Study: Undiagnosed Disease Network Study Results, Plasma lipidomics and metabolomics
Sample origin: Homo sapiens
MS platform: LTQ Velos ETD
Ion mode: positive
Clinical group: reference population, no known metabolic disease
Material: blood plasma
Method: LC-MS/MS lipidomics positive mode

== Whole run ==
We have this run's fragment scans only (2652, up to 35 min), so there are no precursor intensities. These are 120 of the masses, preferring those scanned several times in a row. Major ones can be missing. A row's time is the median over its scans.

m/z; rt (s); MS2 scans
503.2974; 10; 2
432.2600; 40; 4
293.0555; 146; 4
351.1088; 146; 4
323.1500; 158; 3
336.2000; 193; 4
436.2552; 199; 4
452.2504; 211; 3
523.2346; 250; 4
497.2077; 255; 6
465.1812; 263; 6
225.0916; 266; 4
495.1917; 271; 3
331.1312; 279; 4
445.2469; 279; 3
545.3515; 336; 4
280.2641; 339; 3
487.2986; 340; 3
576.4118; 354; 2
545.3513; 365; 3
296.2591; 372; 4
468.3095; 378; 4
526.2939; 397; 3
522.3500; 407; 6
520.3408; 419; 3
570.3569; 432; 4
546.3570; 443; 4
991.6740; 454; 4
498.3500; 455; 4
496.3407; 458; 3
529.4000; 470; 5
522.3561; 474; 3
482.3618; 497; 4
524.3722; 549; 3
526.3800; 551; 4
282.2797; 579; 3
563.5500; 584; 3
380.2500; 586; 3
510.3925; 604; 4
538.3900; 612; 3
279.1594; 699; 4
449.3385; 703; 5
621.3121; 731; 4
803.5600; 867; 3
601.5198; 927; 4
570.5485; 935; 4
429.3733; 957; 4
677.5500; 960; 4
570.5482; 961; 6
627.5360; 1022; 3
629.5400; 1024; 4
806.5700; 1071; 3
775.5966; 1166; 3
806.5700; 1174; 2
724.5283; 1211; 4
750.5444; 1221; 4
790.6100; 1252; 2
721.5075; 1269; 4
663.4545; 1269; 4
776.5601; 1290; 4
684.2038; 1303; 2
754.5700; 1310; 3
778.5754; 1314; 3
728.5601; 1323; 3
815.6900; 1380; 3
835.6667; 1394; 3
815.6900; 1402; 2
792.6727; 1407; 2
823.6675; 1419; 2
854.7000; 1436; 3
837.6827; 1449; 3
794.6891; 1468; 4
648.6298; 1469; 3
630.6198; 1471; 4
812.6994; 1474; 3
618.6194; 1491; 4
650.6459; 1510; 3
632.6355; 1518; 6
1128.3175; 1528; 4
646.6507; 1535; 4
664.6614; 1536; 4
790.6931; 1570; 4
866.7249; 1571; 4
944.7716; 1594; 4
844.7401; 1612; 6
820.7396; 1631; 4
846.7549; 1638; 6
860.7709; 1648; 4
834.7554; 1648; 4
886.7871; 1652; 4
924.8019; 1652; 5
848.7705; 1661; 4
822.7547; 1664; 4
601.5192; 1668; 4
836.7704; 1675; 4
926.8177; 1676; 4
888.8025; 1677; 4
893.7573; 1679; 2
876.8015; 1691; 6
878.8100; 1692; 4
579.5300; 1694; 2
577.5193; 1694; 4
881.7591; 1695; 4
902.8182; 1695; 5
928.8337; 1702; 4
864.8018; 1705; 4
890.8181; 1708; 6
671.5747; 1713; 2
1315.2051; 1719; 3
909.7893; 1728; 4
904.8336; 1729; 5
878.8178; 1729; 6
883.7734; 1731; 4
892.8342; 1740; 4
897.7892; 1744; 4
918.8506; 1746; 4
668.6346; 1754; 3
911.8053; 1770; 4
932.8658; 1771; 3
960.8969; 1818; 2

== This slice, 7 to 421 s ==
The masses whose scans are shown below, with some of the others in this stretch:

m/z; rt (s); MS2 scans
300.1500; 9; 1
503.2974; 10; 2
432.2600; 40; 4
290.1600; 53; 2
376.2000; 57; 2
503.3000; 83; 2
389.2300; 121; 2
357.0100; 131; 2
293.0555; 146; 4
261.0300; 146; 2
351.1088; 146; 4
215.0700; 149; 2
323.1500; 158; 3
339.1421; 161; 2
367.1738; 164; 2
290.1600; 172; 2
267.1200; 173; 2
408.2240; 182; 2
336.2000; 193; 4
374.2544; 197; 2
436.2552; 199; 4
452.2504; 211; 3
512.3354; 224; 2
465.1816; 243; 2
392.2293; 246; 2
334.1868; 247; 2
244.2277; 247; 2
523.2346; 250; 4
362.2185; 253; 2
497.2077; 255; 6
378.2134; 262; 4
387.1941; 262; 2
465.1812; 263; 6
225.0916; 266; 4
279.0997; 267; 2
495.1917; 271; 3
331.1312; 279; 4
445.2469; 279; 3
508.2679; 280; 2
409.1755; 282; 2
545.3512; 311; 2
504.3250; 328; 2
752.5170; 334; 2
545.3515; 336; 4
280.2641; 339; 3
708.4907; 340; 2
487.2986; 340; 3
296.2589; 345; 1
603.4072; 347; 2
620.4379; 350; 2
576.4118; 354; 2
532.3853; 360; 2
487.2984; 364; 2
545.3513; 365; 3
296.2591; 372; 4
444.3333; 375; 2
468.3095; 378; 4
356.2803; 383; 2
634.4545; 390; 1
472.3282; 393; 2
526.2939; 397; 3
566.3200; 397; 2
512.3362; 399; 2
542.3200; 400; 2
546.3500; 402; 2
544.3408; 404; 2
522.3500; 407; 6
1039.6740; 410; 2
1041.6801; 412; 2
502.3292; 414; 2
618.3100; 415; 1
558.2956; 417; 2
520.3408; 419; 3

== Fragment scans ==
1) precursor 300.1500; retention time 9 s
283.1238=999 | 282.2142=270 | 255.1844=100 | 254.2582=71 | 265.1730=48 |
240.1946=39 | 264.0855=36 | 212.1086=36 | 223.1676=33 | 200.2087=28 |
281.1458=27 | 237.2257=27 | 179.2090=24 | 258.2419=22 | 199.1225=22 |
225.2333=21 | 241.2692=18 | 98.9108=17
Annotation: Ion formula probably C20H18N3+.
Annotated peaks: m/z 283.1238 C20H15N2+ (NH3 lost)

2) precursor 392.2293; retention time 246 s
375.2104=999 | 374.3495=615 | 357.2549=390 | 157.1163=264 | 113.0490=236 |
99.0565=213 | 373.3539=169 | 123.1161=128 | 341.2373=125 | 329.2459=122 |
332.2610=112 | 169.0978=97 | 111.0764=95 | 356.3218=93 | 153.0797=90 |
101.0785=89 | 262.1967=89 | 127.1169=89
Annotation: Ion formula probably C18H34NO8+. This scan alone may not settle the call. Some main peaks are unassigned, so the spectrum may be mixed.

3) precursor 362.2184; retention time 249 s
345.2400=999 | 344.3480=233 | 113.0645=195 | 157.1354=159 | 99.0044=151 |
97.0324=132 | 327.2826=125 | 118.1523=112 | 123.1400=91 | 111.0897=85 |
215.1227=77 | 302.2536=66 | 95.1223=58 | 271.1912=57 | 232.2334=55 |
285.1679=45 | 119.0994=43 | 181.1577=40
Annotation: Ion formula probably C17H32NO7+. This scan alone may not settle the call. Some main peaks are unassigned, so the spectrum may be mixed.

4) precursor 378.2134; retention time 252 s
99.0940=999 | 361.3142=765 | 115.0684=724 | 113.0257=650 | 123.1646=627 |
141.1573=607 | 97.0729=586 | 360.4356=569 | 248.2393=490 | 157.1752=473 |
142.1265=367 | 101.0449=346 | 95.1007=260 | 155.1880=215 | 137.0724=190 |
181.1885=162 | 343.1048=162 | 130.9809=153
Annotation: Ion formula probably C17H32NO8+. This scan alone may not settle the call. Some main peaks are unassigned, so the spectrum may be mixed.

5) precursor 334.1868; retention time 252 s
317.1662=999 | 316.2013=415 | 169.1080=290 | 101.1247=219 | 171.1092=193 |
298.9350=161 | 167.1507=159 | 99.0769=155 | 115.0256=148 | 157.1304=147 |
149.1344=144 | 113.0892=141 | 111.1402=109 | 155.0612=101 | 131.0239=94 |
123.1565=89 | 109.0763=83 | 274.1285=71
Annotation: Composition C15H28NO7+; not identified further. This scan alone may not settle the call. Some main peaks are unassigned, so the spectrum may be mixed.

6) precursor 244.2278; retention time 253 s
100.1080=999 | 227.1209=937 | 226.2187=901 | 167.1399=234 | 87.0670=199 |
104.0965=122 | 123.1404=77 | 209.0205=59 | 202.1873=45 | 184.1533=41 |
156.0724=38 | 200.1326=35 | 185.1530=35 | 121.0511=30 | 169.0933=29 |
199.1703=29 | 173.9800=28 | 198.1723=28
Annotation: Ion formula probably C14H30NO2+. Some main peaks are unassigned, so the spectrum may be mixed.

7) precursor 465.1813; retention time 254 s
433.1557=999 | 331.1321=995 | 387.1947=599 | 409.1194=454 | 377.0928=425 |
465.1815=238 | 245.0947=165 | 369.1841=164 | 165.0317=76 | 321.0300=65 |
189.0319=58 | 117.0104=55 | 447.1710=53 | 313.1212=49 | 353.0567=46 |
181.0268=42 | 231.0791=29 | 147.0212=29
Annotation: Formula candidates: C20H35O8P2+, score 0.51. Top candidate: [M+H]+ of C20H34O8P2. Assuming C20H35O8P2+: assigned product ions: 447.1710 C20H33O7P2+, 433.1557 C19H31O7P2+, 409.1194 C16H27O8P2+, 377.0928 C15H23O7P2+, 369.1841 C19H30O5P+, 353.0567 C12H19O8P2+, 321.0300 C11H15O7P2+, 313.1212 C15H22O5P+, 245.0947 C11H18O4P+, 189.0319 C7H10O4P+, 181.0268 C5H10O5P+, 165.0317 C5H10O4P+. Precursor loses CH4O to 433.1557, C4H8 to 409.1194.

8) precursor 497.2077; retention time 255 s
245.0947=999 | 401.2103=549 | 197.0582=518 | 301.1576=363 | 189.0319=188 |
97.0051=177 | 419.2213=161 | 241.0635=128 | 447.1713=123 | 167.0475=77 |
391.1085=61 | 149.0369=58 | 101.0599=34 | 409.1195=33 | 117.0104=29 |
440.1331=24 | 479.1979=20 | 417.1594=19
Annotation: Ion formula probably C21H39O9P2+.
Annotated peaks: m/z 447.1713 C20H33O7P2+; m/z 401.2103 C20H34O6P+ (CH5O3P lost); m/z 301.1576 C15H26O4P+; m/z 245.0947 C11H18O4P+; m/z 241.0635 C11H14O4P+; m/z 197.0582 C6H14O5P+; m/z 189.0319 C7H10O4P+; m/z 167.0475 C5H12O4P+; m/z 149.0369 C5H10O3P+; m/z 97.0051 CH6O3P+

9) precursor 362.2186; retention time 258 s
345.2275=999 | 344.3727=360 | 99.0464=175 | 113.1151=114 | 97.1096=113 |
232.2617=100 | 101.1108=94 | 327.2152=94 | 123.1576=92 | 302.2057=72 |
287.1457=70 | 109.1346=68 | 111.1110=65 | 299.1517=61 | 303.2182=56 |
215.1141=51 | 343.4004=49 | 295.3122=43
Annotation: Ion formula probably C17H32NO7+. This scan alone may not settle the call. Some main peaks are unassigned, so the spectrum may be mixed.

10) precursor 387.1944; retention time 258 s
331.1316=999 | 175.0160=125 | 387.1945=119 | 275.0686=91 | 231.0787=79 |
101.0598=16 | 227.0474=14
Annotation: Formula candidates: C19H32O6P+, score 0.21. Precursor loses C4H8 to 331.1316.

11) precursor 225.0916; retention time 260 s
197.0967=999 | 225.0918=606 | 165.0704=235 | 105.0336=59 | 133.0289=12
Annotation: [M+H-H2O]+ of C15H14O3; best candidate, uncertain: methyl 2-hydroxy-2,2-diphenylacetate, COC(=O)C(O)(c1ccccc1)c1ccccc1.
Candidates for C15H14O3 [M+H-H2O]+, with the chance of each: methyl 2-hydroxy-2,2-diphenylacetate, COC(=O)C(O)(c1ccccc1)c1ccccc1: 69%; other: 31%
Annotated peaks: m/z 225.0918 precursor; m/z 197.0967 C14H13O+ (CO lost); m/z 165.0704 C13H9+ (C2H4O2 lost); m/z 105.0336 C7H5O+

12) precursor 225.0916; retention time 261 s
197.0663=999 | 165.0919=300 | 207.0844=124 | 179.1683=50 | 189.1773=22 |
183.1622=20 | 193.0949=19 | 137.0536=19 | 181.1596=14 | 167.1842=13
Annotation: Composition C15H13O2+; not identified further. This scan alone may not settle the call. Some main peaks are unassigned, so the spectrum may be mixed.

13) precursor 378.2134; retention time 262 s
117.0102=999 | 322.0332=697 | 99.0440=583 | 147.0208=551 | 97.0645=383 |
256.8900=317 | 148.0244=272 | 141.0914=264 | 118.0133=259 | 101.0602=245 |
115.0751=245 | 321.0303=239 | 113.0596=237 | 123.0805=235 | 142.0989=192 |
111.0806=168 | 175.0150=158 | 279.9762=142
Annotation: Ion formula probably C17H32NO8+. This scan alone may not settle the call.

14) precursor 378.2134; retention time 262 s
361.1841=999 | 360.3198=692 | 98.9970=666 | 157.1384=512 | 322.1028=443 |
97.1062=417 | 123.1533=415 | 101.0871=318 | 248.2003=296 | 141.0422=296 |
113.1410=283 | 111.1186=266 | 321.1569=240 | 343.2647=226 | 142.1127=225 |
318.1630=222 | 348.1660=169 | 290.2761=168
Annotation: Ion formula probably C17H32NO8+. This scan alone may not settle the call. Some main peaks are unassigned, so the spectrum may be mixed.

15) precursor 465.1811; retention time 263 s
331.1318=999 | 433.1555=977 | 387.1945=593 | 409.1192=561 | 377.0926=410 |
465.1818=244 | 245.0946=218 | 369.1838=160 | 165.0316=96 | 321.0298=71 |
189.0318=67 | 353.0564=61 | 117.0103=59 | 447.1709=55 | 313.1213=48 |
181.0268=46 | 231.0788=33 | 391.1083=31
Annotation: Formula candidates: C20H35O8P2+, score 0.61. Top candidate: [M+H]+ of C20H34O8P2. Assuming C20H35O8P2+: fragment formulas: 447.1709 C20H33O7P2+, 433.1555 C19H31O7P2+, 409.1192 C16H27O8P2+, 377.0926 C15H23O7P2+, 369.1838 C19H30O5P+, 353.0564 C12H19O8P2+, 321.0298 C11H15O7P2+, 313.1213 C15H22O5P+, 245.0946 C11H18O4P+, 189.0318 C7H10O4P+, 181.0268 C5H10O5P+, 165.0316 C5H10O4P+. Precursor loses CH4O to 433.1555, C4H8 to 409.1192.

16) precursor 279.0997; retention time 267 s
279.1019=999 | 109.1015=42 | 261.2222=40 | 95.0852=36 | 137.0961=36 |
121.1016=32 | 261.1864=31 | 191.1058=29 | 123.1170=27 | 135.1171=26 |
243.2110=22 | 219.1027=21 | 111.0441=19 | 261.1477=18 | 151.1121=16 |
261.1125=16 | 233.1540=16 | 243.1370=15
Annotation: Low-mass fragments fit 151.1121 C10H15O+, 135.1171 C10H15+, 123.1170 C9H15+, 121.1016 C9H13+, 111.0441 C6H7O2+, 109.1015 C8H13+, 95.0852 C7H11+.

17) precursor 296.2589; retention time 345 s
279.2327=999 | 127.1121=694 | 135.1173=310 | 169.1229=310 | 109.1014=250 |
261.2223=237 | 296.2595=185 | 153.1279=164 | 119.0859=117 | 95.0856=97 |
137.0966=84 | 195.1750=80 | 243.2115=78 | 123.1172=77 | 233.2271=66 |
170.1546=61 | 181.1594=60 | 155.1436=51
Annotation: Composition C18H34NO2+; not identified further.
Annotated peaks: m/z 296.2595 precursor; m/z 279.2327 C18H31O2+ (NH3 lost); m/z 261.2223 C18H29O+ (H2O + NH3 lost); m/z 243.2115 C18H27+ (2 H2O + NH3 lost); m/z 233.2271 C17H29+ (CH5NO2 lost); m/z 195.1750 C13H23O+; m/z 181.1594 C12H21O+; m/z 170.1546 C10H20NO+; m/z 169.1229 C10H17O2+; m/z 155.1436 C10H19O+; m/z 153.1279 C10H17O+; m/z 137.0966 C9H13O+; m/z 135.1173 C10H15+; m/z 127.1121 C8H15O+; m/z 123.1172 C9H15+; m/z 119.0859 C9H11+; m/z 109.1014 C8H13+; m/z 95.0856 C7H11+

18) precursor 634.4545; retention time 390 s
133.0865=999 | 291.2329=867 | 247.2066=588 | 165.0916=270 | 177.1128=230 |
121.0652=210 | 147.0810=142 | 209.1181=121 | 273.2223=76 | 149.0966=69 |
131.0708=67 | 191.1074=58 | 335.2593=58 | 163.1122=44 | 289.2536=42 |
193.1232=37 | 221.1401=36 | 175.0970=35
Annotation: [M+NH4]+ of C33H60O10; best candidate, uncertain: Nonoxynol-9, CCCCCCCCCc1ccc(OCCOCCOCCOCCOCCOCCOCCOCCOCCO)cc1. Likely class: Phenol ethers.
Candidates for C33H60O10 [M+NH4]+, with the chance of each: Nonoxynol-9, CCCCCCCCCc1ccc(OCCOCCOCCOCCOCCOCCOCCOCCOCCO)cc1: 52%; CCC(C)CCC(CC)c1ccc(OCCOCCOCCOCCOCCOCCOCCOCCOCCO)cc1: 7%; CCC(C)CC(C)(CC)c1ccc(OCCOCCOCCOCCOCCOCCOCCOCCOCCO)cc1: 6%; CCCCCCC(C)(C)c1ccc(OCCOCCOCCOCCOCCOCCOCCOCCOCCO)cc1: 5%; other: 30%
Annotated peaks: m/z 335.2593 C21H35O3+; m/z 291.2329 C19H31O2+; m/z 289.2536 C20H33O+; m/z 273.2223 C19H29O+; m/z 247.2066 C17H27O+; m/z 209.1181 C12H17O3+; m/z 191.1074 C12H15O2+; m/z 177.1128 C8H17O4+; m/z 165.0916 C10H13O2+; m/z 163.1122 C11H15O+; m/z 149.0966 C10H13O+; m/z 147.0810 C10H11O+; m/z 133.0865 C6H13O3+; m/z 131.0708 C6H11O3+; m/z 121.0652 C8H9O+

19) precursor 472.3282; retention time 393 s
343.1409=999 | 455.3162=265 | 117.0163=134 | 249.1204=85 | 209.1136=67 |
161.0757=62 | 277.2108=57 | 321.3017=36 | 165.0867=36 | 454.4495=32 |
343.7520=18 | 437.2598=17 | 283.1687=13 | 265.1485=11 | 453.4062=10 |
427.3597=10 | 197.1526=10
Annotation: Composition C25H46NO7+; not identified further. This scan alone may not settle the call. Some main peaks are unassigned, so the spectrum may be mixed.

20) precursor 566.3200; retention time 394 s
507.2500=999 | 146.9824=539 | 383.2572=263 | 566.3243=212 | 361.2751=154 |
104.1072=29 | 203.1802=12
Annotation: Probably LPC 20:4, C28H50NO7P, as [M+Na]+.
Annotated peaks: m/z 566.3243 precursor; m/z 507.2500 C25H41NaO7P+ (C3H9N lost); m/z 361.2751 C23H37O3+; m/z 146.9824 C2H5NaO4P+

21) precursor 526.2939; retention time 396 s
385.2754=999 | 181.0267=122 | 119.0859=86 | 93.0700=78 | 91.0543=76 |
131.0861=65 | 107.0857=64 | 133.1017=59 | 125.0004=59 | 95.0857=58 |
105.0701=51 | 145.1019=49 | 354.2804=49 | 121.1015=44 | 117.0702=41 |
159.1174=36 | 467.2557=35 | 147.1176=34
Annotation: lysophosphatidylethanolamine; LPE 22:6; C27H44NO7P; [M+H]+.
Annotated peaks: m/z 385.2754 C25H37O3+; m/z 354.2804 C24H36NO+; m/z 181.0267 C5H10O5P+; m/z 145.1019 C11H13+; m/z 133.1017 C10H13+; m/z 131.0861 C10H11+; m/z 121.1015 C9H13+; m/z 119.0859 C9H11+; m/z 117.0702 C9H9+; m/z 107.0857 C8H11+; m/z 105.0701 C8H9+; m/z 95.0857 C7H11+; m/z 93.0700 C7H9+; m/z 91.0543 C7H7+

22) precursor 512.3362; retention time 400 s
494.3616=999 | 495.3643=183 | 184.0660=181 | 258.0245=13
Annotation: Ion formula probably C24H51NO8P+. This ion alone may not settle the call. Some main peaks are unassigned, so the spectrum may be mixed.

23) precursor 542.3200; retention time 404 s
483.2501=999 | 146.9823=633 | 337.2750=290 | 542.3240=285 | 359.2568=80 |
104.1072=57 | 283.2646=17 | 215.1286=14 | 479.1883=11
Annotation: C26H50NNaO7P+; most likely C26H50NO7P as [M+Na]+. No structure assigned. Likely class: Glycerophospholipids.
Annotated peaks: m/z 542.3240 precursor; m/z 483.2501 C23H41NaO7P+ (C3H9N lost); m/z 359.2568 C21H36NaO3+; m/z 337.2750 C21H37O3+; m/z 146.9823 C2H5NaO4P+; m/z 104.1072 C5H14NO+

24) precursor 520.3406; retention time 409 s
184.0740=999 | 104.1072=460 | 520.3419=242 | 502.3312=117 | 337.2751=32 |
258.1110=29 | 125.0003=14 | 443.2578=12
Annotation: Level 3: LPC 18:2 | C26H50NO7P | [M+H]+.
Annotated peaks: m/z 520.3419 precursor; m/z 502.3312 C26H49NO6P+ (H2O lost); m/z 184.0740 C5H15NO4P+; m/z 104.1072 C5H14NO+

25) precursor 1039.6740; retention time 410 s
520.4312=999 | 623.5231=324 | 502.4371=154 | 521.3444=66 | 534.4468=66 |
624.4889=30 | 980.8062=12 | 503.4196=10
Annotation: Ion formula probably C52H101N2O14P2+. This scan alone may not settle the call. Some main peaks are unassigned, so the spectrum may be mixed.

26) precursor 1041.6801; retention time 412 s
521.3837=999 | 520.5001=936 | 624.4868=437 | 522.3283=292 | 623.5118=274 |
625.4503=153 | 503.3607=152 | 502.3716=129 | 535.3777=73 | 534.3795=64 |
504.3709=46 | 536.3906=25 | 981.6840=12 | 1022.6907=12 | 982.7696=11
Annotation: Ion formula probably C52H101N2O14P2+. The selected precursor is its M+2 isotope peak.

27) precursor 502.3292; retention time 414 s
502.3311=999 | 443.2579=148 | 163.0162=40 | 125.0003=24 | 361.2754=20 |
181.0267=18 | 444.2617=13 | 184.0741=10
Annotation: Ion formula probably C26H49NO6P+.
Annotated peaks: m/z 502.3311 precursor; m/z 443.2579 C23H40O6P+ (C3H9N lost); m/z 361.2754 C23H37O3+; m/z 184.0741 C5H15NO4P+; m/z 181.0267 C5H10O5P+; m/z 163.0162 C5H8O4P+; m/z 125.0003 C2H6O4P+

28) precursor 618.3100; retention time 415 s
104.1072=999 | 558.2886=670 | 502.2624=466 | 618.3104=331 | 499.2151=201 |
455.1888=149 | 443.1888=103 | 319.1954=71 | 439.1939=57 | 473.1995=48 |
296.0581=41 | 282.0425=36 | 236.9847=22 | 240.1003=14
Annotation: Formula candidates: C33H48NO8S+, score 0.56. Assuming C33H48NO8S+: assigned product ions: 558.2886 C31H44NO6S+, 502.2624 C28H40NO5S+, 499.2151 C28H35O6S+, 473.1995 C26H33O6S+, 455.1888 C26H31O5S+, 443.1888 C25H31O5S+, 439.1939 C26H31O4S+, 319.1954 C16H31O4S+, 296.0581 C13H14NO5S+, 104.1072 C5H14NO+. Precursor loses C2H4O2 to 558.2886.

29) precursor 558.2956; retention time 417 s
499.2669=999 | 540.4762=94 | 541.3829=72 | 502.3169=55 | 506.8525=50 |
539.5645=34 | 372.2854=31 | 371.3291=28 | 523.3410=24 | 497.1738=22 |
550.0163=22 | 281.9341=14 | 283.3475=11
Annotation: Appears at about the same time as scan 24, and the two masses fit one molecule, C26H50NO7P, as [M+H]+ there and [M+K]+ here. That would make the ion C26H50KNO7P+.

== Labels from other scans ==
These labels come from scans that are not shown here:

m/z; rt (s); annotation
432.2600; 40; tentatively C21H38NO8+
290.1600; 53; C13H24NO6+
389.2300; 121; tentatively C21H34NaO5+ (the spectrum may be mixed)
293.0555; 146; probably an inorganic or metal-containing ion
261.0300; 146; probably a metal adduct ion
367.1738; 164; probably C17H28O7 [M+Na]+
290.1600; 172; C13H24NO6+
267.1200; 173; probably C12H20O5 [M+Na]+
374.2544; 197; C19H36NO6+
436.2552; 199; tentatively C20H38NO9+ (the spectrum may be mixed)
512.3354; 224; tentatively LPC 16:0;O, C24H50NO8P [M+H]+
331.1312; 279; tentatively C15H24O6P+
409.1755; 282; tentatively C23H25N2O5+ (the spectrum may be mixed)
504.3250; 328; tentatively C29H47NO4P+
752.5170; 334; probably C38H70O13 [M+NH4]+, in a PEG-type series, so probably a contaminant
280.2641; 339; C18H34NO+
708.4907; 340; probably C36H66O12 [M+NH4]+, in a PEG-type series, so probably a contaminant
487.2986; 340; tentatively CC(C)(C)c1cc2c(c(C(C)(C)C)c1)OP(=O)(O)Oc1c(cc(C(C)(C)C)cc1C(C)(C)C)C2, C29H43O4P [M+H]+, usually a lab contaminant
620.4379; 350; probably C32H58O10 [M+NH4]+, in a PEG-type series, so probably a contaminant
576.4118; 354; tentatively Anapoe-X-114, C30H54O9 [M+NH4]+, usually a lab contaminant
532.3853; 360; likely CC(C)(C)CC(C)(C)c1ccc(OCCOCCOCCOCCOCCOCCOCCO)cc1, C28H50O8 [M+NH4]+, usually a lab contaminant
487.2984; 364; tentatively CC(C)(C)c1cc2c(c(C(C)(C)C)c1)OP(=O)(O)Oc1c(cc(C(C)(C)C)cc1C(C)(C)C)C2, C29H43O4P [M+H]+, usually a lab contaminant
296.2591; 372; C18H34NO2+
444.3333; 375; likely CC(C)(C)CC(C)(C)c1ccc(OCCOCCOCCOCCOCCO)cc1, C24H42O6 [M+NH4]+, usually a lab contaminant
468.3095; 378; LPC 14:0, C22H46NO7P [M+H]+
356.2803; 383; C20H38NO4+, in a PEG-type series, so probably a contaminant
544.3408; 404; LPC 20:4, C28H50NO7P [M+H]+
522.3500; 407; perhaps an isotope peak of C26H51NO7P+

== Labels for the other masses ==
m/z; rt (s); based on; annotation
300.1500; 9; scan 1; tentatively C20H18N3+
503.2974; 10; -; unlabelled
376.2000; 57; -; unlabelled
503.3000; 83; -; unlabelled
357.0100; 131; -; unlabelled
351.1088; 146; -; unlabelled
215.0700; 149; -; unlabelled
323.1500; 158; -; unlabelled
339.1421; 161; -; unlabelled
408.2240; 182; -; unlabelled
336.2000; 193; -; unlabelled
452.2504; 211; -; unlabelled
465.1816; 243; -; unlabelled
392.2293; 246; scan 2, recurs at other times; tentatively C18H34NO8+ (the spectrum may be mixed) (perhaps background, or a peak's tail)
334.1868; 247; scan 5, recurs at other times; probably C15H28NO7+ (the spectrum may be mixed) (perhaps background, or a peak's tail)
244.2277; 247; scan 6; tentatively C14H30NO2+ (the spectrum may be mixed)
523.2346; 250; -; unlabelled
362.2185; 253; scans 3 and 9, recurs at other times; tentatively C17H32NO7+ (the spectrum may be mixed) (perhaps background, or a peak's tail)
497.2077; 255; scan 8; tentatively C21H39O9P2+
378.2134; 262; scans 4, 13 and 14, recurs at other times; tentatively C17H32NO8+ (the spectrum may be mixed) (perhaps background, or a peak's tail)
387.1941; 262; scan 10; unlabelled
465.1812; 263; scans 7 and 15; unlabelled
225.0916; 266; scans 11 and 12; tentatively methyl 2-hydroxy-2,2-diphenylacetate, C15H14O3 [M+H-H2O]+
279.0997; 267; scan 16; unlabelled
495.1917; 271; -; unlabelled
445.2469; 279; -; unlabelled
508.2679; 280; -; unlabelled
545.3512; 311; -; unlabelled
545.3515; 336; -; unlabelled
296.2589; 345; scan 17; C18H34NO2+
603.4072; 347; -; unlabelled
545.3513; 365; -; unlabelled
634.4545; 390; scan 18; tentatively Nonoxynol-9, C33H60O10 [M+NH4]+, usually a lab contaminant
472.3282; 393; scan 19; probably C25H46NO7+ (the spectrum may be mixed)
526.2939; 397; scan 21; LPE 22:6, C27H44NO7P [M+H]+
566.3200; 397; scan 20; likely LPC 20:4, C28H50NO7P [M+Na]+
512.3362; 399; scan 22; tentatively C24H51NO8P+ (the spectrum may be mixed)
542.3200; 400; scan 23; probably C26H50NO7P [M+Na]+
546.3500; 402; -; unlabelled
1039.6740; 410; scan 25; tentatively C52H101N2O14P2+ (the spectrum may be mixed)
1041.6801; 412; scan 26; perhaps an isotope peak of C52H101N2O14P2+
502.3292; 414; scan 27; tentatively C26H49NO6P+
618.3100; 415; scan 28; unlabelled
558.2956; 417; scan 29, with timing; probably [M+K]+ of the molecule that gives 520.3408 (LPC 18:2)
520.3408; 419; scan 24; LPC 18:2, C26H50NO7P [M+H]+

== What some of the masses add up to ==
- At 419 s, 2 masses probably come from one molecule, LPC 18:2 (C26H50NO7P): 520.3408 [M+H]+ and 558.2956 [M+K]+.